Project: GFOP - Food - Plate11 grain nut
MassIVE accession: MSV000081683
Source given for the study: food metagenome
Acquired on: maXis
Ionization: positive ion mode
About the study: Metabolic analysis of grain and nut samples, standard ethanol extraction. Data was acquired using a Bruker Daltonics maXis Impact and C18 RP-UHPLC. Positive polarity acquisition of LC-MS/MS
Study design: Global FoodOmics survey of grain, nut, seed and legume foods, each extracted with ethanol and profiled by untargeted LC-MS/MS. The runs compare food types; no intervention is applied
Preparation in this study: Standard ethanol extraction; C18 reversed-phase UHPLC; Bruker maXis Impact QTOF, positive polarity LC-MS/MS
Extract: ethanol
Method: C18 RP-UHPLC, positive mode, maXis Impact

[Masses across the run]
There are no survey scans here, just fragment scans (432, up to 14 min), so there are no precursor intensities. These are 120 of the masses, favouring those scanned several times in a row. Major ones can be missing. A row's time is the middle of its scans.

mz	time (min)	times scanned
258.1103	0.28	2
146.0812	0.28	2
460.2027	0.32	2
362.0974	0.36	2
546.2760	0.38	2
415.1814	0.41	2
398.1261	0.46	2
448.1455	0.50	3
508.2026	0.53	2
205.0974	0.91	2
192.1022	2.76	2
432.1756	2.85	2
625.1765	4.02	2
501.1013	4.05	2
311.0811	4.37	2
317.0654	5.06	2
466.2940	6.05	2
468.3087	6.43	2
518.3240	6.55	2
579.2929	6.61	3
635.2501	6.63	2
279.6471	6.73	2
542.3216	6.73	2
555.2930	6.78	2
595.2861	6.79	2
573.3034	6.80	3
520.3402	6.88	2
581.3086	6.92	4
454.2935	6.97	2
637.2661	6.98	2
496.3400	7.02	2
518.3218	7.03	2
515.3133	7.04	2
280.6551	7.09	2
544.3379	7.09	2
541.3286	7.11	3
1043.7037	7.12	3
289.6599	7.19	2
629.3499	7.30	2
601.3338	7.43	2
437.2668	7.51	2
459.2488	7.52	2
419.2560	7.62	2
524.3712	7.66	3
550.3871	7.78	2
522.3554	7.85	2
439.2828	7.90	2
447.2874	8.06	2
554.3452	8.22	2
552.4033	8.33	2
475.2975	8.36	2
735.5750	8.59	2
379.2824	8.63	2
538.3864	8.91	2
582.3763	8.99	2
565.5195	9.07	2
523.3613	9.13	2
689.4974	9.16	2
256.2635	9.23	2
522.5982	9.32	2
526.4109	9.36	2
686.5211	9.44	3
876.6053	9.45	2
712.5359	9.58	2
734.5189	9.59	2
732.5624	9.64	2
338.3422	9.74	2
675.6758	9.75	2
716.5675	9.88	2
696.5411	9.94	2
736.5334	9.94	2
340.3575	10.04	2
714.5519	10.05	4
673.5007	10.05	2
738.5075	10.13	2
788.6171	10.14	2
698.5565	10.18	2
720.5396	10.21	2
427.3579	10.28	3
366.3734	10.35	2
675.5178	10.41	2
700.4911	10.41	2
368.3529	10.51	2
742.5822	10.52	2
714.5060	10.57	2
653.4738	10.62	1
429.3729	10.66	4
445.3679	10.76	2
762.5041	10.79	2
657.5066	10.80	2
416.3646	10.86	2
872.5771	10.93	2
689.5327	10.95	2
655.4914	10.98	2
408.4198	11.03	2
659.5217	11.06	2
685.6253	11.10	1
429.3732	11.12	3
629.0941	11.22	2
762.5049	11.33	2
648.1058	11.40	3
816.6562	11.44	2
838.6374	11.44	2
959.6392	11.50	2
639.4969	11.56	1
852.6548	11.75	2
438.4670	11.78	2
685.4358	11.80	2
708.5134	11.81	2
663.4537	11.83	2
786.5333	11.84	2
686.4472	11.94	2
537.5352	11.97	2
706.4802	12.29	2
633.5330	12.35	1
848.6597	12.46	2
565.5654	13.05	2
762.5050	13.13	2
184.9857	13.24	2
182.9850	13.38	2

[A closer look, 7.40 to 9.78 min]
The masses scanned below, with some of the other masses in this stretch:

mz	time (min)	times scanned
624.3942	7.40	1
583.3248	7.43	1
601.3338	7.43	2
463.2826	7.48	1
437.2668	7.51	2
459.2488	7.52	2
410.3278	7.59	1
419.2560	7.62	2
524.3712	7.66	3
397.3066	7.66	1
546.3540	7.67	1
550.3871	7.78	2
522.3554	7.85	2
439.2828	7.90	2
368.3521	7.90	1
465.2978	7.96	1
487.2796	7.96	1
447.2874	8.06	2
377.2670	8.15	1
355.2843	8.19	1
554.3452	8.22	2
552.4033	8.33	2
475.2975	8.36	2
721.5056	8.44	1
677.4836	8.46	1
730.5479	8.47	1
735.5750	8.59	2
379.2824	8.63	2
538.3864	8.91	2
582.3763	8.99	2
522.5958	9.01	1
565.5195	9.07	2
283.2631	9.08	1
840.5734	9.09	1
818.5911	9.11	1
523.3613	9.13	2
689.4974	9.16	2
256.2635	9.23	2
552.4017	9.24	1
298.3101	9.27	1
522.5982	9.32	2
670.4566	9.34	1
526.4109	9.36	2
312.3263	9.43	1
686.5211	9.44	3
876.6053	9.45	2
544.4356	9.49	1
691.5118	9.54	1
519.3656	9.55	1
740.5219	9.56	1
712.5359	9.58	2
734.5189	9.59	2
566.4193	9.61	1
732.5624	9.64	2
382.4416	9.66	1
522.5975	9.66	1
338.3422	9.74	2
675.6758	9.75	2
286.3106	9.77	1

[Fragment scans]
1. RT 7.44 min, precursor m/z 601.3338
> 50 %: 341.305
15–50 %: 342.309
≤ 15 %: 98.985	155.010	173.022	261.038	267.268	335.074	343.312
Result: Probably LPI 18:0, C27H53O12P, as [M+H]+.
Peaks: 341.305 = C21H41O3+ | 155.010 = C3H8O5P+

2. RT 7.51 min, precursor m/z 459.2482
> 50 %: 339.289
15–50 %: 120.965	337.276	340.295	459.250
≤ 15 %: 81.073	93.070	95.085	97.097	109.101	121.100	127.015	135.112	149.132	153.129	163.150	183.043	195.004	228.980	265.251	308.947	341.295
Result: The ion is C21H41NaO7P+. Another ion of the same compound would help confirm this.

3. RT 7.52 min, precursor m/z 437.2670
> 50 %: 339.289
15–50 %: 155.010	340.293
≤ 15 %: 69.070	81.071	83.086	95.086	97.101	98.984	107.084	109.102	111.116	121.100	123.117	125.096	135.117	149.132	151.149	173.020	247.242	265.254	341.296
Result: C21H41O7P, [M+H]+: LPA 18:1 or an isomer (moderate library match). Class: lysophosphatidic acid.
Peaks: 339.289 = C21H39O3+ loss of H3PO4 | 247.242 = C18H31+ | 173.020 = C3H10O6P+ | 155.010 = C3H8O5P+ | 149.132 = C11H17+ | 135.117 = C10H15+ | 123.117 = C9H15+ | 111.116 = C8H15+ | 109.102 = C8H13+ | 98.984 = H4O4P+ | 97.101 = C7H13+ | 95.086 = C7H11+ | 83.086 = C6H11+

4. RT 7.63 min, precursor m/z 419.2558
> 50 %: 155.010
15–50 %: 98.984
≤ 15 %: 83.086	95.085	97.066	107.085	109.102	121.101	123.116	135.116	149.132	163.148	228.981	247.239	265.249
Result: The ion is C21H40O6P+. Likely class: Glycerophospholipids.
Peaks: 155.010 = C3H8O5P+ | 149.132 = C11H17+ | 121.101 = C9H13+ | 109.102 = C8H13+ | 107.085 = C8H11+ | 98.984 = H4O4P+ | 97.066 = C6H9O+ | 95.085 = C7H11+ | 83.086 = C6H11+

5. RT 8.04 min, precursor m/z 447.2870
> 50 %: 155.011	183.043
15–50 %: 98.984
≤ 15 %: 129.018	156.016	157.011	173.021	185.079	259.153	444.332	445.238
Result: Best ion formula, uncertain: C23H44O6P+. Another ion of the same compound would help confirm this.
Peaks: 155.011 = C3H8O5P+ | 98.984 = H4O4P+

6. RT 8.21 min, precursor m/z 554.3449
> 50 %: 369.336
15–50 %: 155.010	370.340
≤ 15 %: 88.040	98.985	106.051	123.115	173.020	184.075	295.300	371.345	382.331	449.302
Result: Probably LPS 20:0, C26H52NO9P, as [M+H]+.
Peaks: 382.331 = C23H44NO3+ | 369.336 = C23H45O3+ | 184.075 = C12H10NO+ | 173.020 = C3H10O6P+ | 155.010 = C3H8O5P+ | 98.985 = H4O4P+ | 88.040 = C3H6NO2+

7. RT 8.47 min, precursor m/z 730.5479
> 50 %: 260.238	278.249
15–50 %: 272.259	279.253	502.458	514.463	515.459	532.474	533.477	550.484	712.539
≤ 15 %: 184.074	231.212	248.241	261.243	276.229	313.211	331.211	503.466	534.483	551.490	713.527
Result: The ion is C40H76NO10+.

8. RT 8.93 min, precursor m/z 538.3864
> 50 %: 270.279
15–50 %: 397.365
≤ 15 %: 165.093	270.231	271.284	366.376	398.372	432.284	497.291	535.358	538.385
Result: A weak lead: LPE 22:0, C27H56NO7P, [M+H]+. This scan alone may not settle the call.
Peaks: 538.385 = precursor | 270.279 = C17H36NO+

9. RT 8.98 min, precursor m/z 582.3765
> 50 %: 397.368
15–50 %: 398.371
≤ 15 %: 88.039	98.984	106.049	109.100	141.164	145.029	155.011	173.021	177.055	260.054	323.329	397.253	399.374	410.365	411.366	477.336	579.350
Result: The ion is C28H57NO9P+. Likely class: Glycerophospholipids.
Peaks: 397.368 = C25H49O3+ | 177.055 = C10H9O3+ | 173.021 = C3H10O6P+ | 98.984 = H4O4P+

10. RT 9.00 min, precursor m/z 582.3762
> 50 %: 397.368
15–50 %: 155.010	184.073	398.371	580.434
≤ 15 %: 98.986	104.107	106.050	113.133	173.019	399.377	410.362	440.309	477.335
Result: A weak lead: LPS 22:0, C28H56NO9P, [M+H]+.
Peaks: 477.335 = C25H50O6P+ | 410.362 = C25H48NO3+ | 397.368 = C25H49O3+ | 184.073 = C5H15NO4P+ | 155.010 = C3H8O5P+ | 113.133 = C8H17+ | 106.050 = C3H8NO3+ | 104.107 = C5H14NO+

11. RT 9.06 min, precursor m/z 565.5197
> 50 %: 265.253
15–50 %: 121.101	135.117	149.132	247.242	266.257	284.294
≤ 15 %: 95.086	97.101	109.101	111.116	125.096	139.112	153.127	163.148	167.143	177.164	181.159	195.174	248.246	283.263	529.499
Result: The ion is C36H69O4+. Likely class: Fatty Acyls.
Peaks: 529.499 = C36H65O2+ loss of 2 H2O | 283.263 = C18H35O2+ | 265.253 = C18H33O+ | 247.242 = C18H31+ | 195.174 = C13H23O+ | 181.159 = C12H21O+ | 177.164 = C13H21+ | 167.143 = C11H19O+ | 163.148 = C12H19+ | 153.127 = C10H17O+ | 149.132 = C11H17+ | 139.112 = C9H15O+ | 135.117 = C10H15+ | 125.096 = C8H13O+ | 121.101 = C9H13+ | 111.116 = C8H15+ | 109.101 = C8H13+ | 97.101 = C7H13+ | 95.086 = C7H11+

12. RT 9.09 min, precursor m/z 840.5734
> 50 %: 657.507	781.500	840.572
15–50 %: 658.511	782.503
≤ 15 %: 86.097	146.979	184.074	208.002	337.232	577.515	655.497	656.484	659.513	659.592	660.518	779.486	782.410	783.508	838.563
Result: Ion C44H84NNaO10P+, likely [M+Na]+ of C44H84NO10P; structure open. Likely class: Glycerophospholipids.
Peaks: 840.572 = precursor | 781.500 = C41H75NaO10P+ loss of C3H9N

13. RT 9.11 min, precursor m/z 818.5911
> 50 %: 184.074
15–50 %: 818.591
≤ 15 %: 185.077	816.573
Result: Appears at about the same time as scan 12, and the two masses fit one molecule, C44H84NO10P, as [M+Na]+ there and [M+H]+ here. That would make the ion C44H85NO10P+.
Peaks: 818.591 = precursor | 184.074 = C5H15NO4P+

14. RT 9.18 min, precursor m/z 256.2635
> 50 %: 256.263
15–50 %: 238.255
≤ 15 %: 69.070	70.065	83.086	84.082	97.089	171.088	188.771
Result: The ion is C16H34NO+. This scan alone may not settle the call.

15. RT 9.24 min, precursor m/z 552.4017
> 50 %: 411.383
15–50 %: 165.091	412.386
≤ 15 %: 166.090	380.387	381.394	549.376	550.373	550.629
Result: LPE 23:0, C28H58NO7P, [M+H]+; lysophosphatidylethanolamine by its class-specific fragments. The spectrum gives chain length, not branching or attachment site.
Peaks: 411.383 = C26H51O3+ | 165.091 = C10H13O2+

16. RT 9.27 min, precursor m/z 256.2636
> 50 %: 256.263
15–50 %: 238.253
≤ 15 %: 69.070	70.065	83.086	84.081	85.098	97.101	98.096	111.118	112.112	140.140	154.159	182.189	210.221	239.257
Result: Ion C16H34NO+, likely [M+H]+ of C16H33NO; structure open.
Peaks: 256.263 = precursor | 238.253 = C16H32N+ loss of H2O | 210.221 = C14H28N+ loss of C2H6O | 154.159 = C10H20N+ | 112.112 = C7H14N+ | 98.096 = C6H12N+ | 97.101 = C7H13+ | 84.081 = C5H10N+ | 83.086 = C6H11+ | 70.065 = C4H8N+ | 69.070 = C5H9+

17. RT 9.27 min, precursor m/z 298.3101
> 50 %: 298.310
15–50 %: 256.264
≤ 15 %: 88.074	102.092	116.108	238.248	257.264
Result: Ion C19H40NO+, likely [M+H]+ of C19H39NO; structure open. Likely class: Fatty Acyls.
Peaks: 298.310 = precursor | 256.264 = C16H34NO+ loss of C3H6 | 116.108 = C6H14NO+ | 102.092 = C5H12NO+

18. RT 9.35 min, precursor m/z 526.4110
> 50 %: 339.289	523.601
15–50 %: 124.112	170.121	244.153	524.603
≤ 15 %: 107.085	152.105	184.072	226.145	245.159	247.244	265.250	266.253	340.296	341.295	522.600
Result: Best ion formula, uncertain: C30H56NO6+. Another ion of the same compound would help confirm this. Some main peaks are unassigned, so the spectrum may be mixed.

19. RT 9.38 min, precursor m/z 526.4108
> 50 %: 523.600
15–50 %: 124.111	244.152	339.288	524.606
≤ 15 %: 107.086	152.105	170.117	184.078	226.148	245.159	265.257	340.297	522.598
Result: Best ion formula, uncertain: C30H56NO6+. Another ion of the same compound would help confirm this. Some main peaks are unassigned, so the spectrum may be mixed.

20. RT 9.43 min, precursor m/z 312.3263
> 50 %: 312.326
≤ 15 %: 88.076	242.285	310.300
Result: Ion C20H42NO+, likely [M+H]+ of C20H41NO; structure open.
Peaks: 312.326 = precursor | 242.285 = C16H36N+ loss of C4H6O | 88.076 = C4H10NO+
Structure candidates for C20H41NO [M+H]+, most likely first: N-hexadecylbutanamide, CCCCCCCCCCCCCCCCNC(=O)CCC 11% | N-hexadecyl-2-methylpropanamide, CCCCCCCCCCCCCCCCNC(=O)C(C)C 9% | not listed 80%

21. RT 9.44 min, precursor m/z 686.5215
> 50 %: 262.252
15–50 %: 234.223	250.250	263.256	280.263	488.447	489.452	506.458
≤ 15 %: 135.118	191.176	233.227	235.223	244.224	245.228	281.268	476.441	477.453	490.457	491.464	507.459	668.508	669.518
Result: A weak lead: HexCer 32:2;O3, C38H71NO9, [M+H]+.
Peaks: 668.508 = C38H70NO8+ loss of H2O | 506.458 = C32H60NO3+ | 489.452 = C29H61O5+ | 488.447 = C32H58NO2+ | 280.263 = C18H34NO+ | 262.252 = C18H32N+ | 233.227 = C17H29+

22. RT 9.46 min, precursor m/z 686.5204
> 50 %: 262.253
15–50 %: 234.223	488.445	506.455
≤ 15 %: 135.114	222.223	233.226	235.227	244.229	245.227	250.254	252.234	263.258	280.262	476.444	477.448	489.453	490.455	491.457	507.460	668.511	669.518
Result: A weak lead: HexCer 32:2;O3, C38H71NO9, [M+H]+.
Peaks: 668.511 = C38H70NO8+ loss of H2O | 489.453 = C32H59NO2+• | 488.445 = C32H58NO2+ | 262.253 = C18H32N+ | 234.223 = C16H28N+

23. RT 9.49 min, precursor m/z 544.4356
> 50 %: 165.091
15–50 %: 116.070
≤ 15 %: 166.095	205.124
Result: The ion is C34H58NO4+. Likely class: Prenol lipids.
Peaks: 165.091 = C10H13O2+ | 116.070 = C5H10NO2+

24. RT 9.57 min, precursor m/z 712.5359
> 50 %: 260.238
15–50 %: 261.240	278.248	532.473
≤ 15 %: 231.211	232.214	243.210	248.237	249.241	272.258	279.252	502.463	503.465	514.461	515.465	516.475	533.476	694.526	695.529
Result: A weak lead: HexCer 34:3;O3, C40H73NO9, [M+H]+.
Peaks: 694.526 = C40H72NO8+ loss of H2O | 532.473 = C34H62NO3+ | 514.461 = C34H60NO2+ | 502.463 = C33H60NO2+ | 278.248 = C18H32NO+ | 272.258 = C16H34NO2+ | 260.238 = C18H30N+ | 248.237 = C17H30N+ | 243.210 = C18H27+ | 231.211 = C17H27+

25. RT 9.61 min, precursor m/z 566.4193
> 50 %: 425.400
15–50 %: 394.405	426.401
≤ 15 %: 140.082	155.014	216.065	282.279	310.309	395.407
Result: lysophosphatidylethanolamine; LPE 24:0; C29H60NO7P; [M+H]+. Branching and the place of the chain on the backbone are not determined.
Peaks: 425.400 = C27H53O3+ | 394.405 = C26H52NO+ | 282.279 = C18H36NO+

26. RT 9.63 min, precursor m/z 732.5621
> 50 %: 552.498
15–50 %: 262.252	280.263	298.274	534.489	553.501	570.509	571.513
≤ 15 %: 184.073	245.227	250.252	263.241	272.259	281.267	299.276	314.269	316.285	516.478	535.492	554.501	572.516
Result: Ion C40H78NO10+, likely [M+H]+ of C40H77NO10; structure open. Likely class: Sphingolipids.
Peaks: 570.509 = C34H68NO5+ | 552.498 = C34H66NO4+ | 534.489 = C34H64NO3+ | 316.285 = C18H38NO3+ | 298.274 = C18H36NO2+ | 280.263 = C18H34NO+ | 272.259 = C16H34NO2+ | 262.252 = C18H32N+ | 245.227 = C18H29+

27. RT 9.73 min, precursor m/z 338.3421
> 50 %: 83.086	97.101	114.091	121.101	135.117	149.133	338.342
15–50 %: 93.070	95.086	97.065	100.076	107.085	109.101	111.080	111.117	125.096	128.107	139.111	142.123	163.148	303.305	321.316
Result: The ion is C22H44NO+. Likely class: Fatty Acyls.
Peaks: 338.342 = precursor | 321.316 = C22H41O+ loss of NH3 | 303.305 = C22H39+ loss of H2O + NH3 | 163.148 = C12H19+ | 149.133 = C11H17+ | 142.123 = C8H16NO+ | 139.111 = C9H15O+ | 135.117 = C10H15+ | 128.107 = C7H14NO+ | 125.096 = C8H13O+ | 121.101 = C9H13+ | 114.091 = C6H12NO+ | 111.117 = C8H15+ | 111.080 = C7H11O+ | 109.101 = C8H13+ | 107.085 = C8H11+ | 100.076 = C5H10NO+ | 97.101 = C7H13+ | 97.065 = C6H9O+ | 95.086 = C7H11+ | 93.070 = C7H9+ | 83.086 = C6H11+

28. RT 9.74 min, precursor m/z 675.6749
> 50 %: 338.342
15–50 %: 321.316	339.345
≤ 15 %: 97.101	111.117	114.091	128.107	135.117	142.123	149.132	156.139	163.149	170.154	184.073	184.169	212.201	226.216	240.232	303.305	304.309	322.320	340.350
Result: The ion is C44H87N2O2+. Likely class: Fatty Acyls.
Peaks: 338.342 = C22H44NO+ | 321.316 = C22H41O+ | 303.305 = C22H39+

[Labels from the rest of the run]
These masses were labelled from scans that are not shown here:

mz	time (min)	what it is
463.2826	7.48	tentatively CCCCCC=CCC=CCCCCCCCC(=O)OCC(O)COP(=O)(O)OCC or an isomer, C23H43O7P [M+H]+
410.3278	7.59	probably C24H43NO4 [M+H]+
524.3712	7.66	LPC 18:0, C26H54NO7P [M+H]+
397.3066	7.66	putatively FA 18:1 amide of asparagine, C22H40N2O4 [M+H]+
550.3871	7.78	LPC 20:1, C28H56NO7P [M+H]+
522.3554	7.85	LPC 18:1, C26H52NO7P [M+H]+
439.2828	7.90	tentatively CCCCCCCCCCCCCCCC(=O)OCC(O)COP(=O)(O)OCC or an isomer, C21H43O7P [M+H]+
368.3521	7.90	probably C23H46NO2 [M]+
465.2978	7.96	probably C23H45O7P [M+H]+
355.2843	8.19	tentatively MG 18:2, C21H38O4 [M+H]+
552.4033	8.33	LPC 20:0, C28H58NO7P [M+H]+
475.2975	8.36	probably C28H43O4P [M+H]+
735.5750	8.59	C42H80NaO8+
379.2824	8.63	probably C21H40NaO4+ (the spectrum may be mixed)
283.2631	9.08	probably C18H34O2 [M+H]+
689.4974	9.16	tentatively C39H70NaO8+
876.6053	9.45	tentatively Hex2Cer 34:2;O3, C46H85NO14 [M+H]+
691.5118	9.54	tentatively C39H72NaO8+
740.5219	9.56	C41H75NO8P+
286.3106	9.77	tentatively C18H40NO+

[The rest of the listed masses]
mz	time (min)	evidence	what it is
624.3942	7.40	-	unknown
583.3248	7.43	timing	probably [M+H-H2O]+ of the molecule that gives 601.3338 (likely LPI 18:0)
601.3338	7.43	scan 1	likely LPI 18:0, C27H53O12P [M+H]+
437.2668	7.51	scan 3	tentatively LPA 18:1 or an isomer, C21H41O7P [M+H]+
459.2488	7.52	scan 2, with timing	probably [M+Na]+ of the molecule that gives 437.2668 (tentatively LPA 18:1 or an isomer)
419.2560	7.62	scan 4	C21H40O6P+
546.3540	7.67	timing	probably [M+Na]+ of the molecule that gives 524.3712 (LPC 18:0)
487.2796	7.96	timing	probably [M+Na]+ of the molecule that gives 465.2978 (C23H45O7P)
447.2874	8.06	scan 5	tentatively C23H44O6P+
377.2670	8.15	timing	probably [M+Na]+ of the molecule that gives 355.2843 (tentatively MG 18:2)
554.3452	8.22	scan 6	likely LPS 20:0, C26H52NO9P [M+H]+
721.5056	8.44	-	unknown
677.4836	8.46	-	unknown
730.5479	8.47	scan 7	probably C40H76NO10+
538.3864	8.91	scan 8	tentatively LPE 22:0, C27H56NO7P [M+H]+
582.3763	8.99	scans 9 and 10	tentatively LPS 22:0, C28H56NO9P [M+H]+
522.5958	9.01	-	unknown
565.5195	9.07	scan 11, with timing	probably [2M+H]+ of the molecule that gives 283.2631 (C18H34O2)
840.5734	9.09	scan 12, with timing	probably [M+Na]+ of the molecule that gives 818.5911 (C44H84NO10P)
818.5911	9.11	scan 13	probably C44H84NO10P [M+H]+
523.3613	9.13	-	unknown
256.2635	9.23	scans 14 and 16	probably C16H33NO [M+H]+
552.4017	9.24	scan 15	LPE 23:0, C28H58NO7P [M+H]+
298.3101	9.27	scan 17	probably C19H39NO [M+H]+
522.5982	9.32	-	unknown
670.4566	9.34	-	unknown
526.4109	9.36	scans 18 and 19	tentatively C30H56NO6+ (the spectrum may be mixed)
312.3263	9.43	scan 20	probably C20H41NO [M+H]+
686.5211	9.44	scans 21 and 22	tentatively HexCer 32:2;O3, C38H71NO9 [M+H]+
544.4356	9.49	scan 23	C34H58NO4+
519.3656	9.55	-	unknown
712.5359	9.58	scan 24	tentatively HexCer 34:3;O3, C40H73NO9 [M+H]+
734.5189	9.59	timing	probably [M+Na]+ of the molecule that gives 712.5359 (tentatively HexCer 34:3;O3)
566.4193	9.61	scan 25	LPE 24:0, C29H60NO7P [M+H]+
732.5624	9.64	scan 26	probably C40H77NO10 [M+H]+
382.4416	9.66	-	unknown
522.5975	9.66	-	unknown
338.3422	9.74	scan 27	C22H44NO+
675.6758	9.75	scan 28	C44H87N2O2+

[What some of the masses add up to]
- At 7.43 min, 2 masses probably come from one molecule, likely LPI 18:0 (C27H53O12P): 601.3338 [M+H]+ and 583.3248 [M+H-H2O]+.
- At 7.51 min, 2 masses probably come from one molecule, tentatively LPA 18:1 or an isomer (C21H41O7P): 437.2668 [M+H]+ and 459.2488 [M+Na]+.
- At 7.66 min, 2 masses probably come from one molecule, LPC 18:0 (C26H54NO7P): 524.3712 [M+H]+ and 546.3540 [M+Na]+.
- At 7.96 min, 2 masses probably come from one molecule, C23H45O7P: 465.2978 [M+H]+ and 487.2796 [M+Na]+.
- At 8.19 min, 2 masses probably come from one molecule, tentatively MG 18:2 (C21H38O4): 355.2843 [M+H]+ and 377.2670 [M+Na]+.
- At 9.08 min, 2 masses probably come from one molecule, C18H34O2: 283.2631 [M+H]+ and 565.5195 [2M+H]+.
- At 9.11 min, 2 masses probably come from one molecule, C44H84NO10P: 818.5911 [M+H]+ and 840.5734 [M+Na]+.
- At 9.58 min, 2 masses probably come from one molecule, tentatively HexCer 34:3;O3 (C40H73NO9): 712.5359 [M+H]+ and 734.5189 [M+Na]+.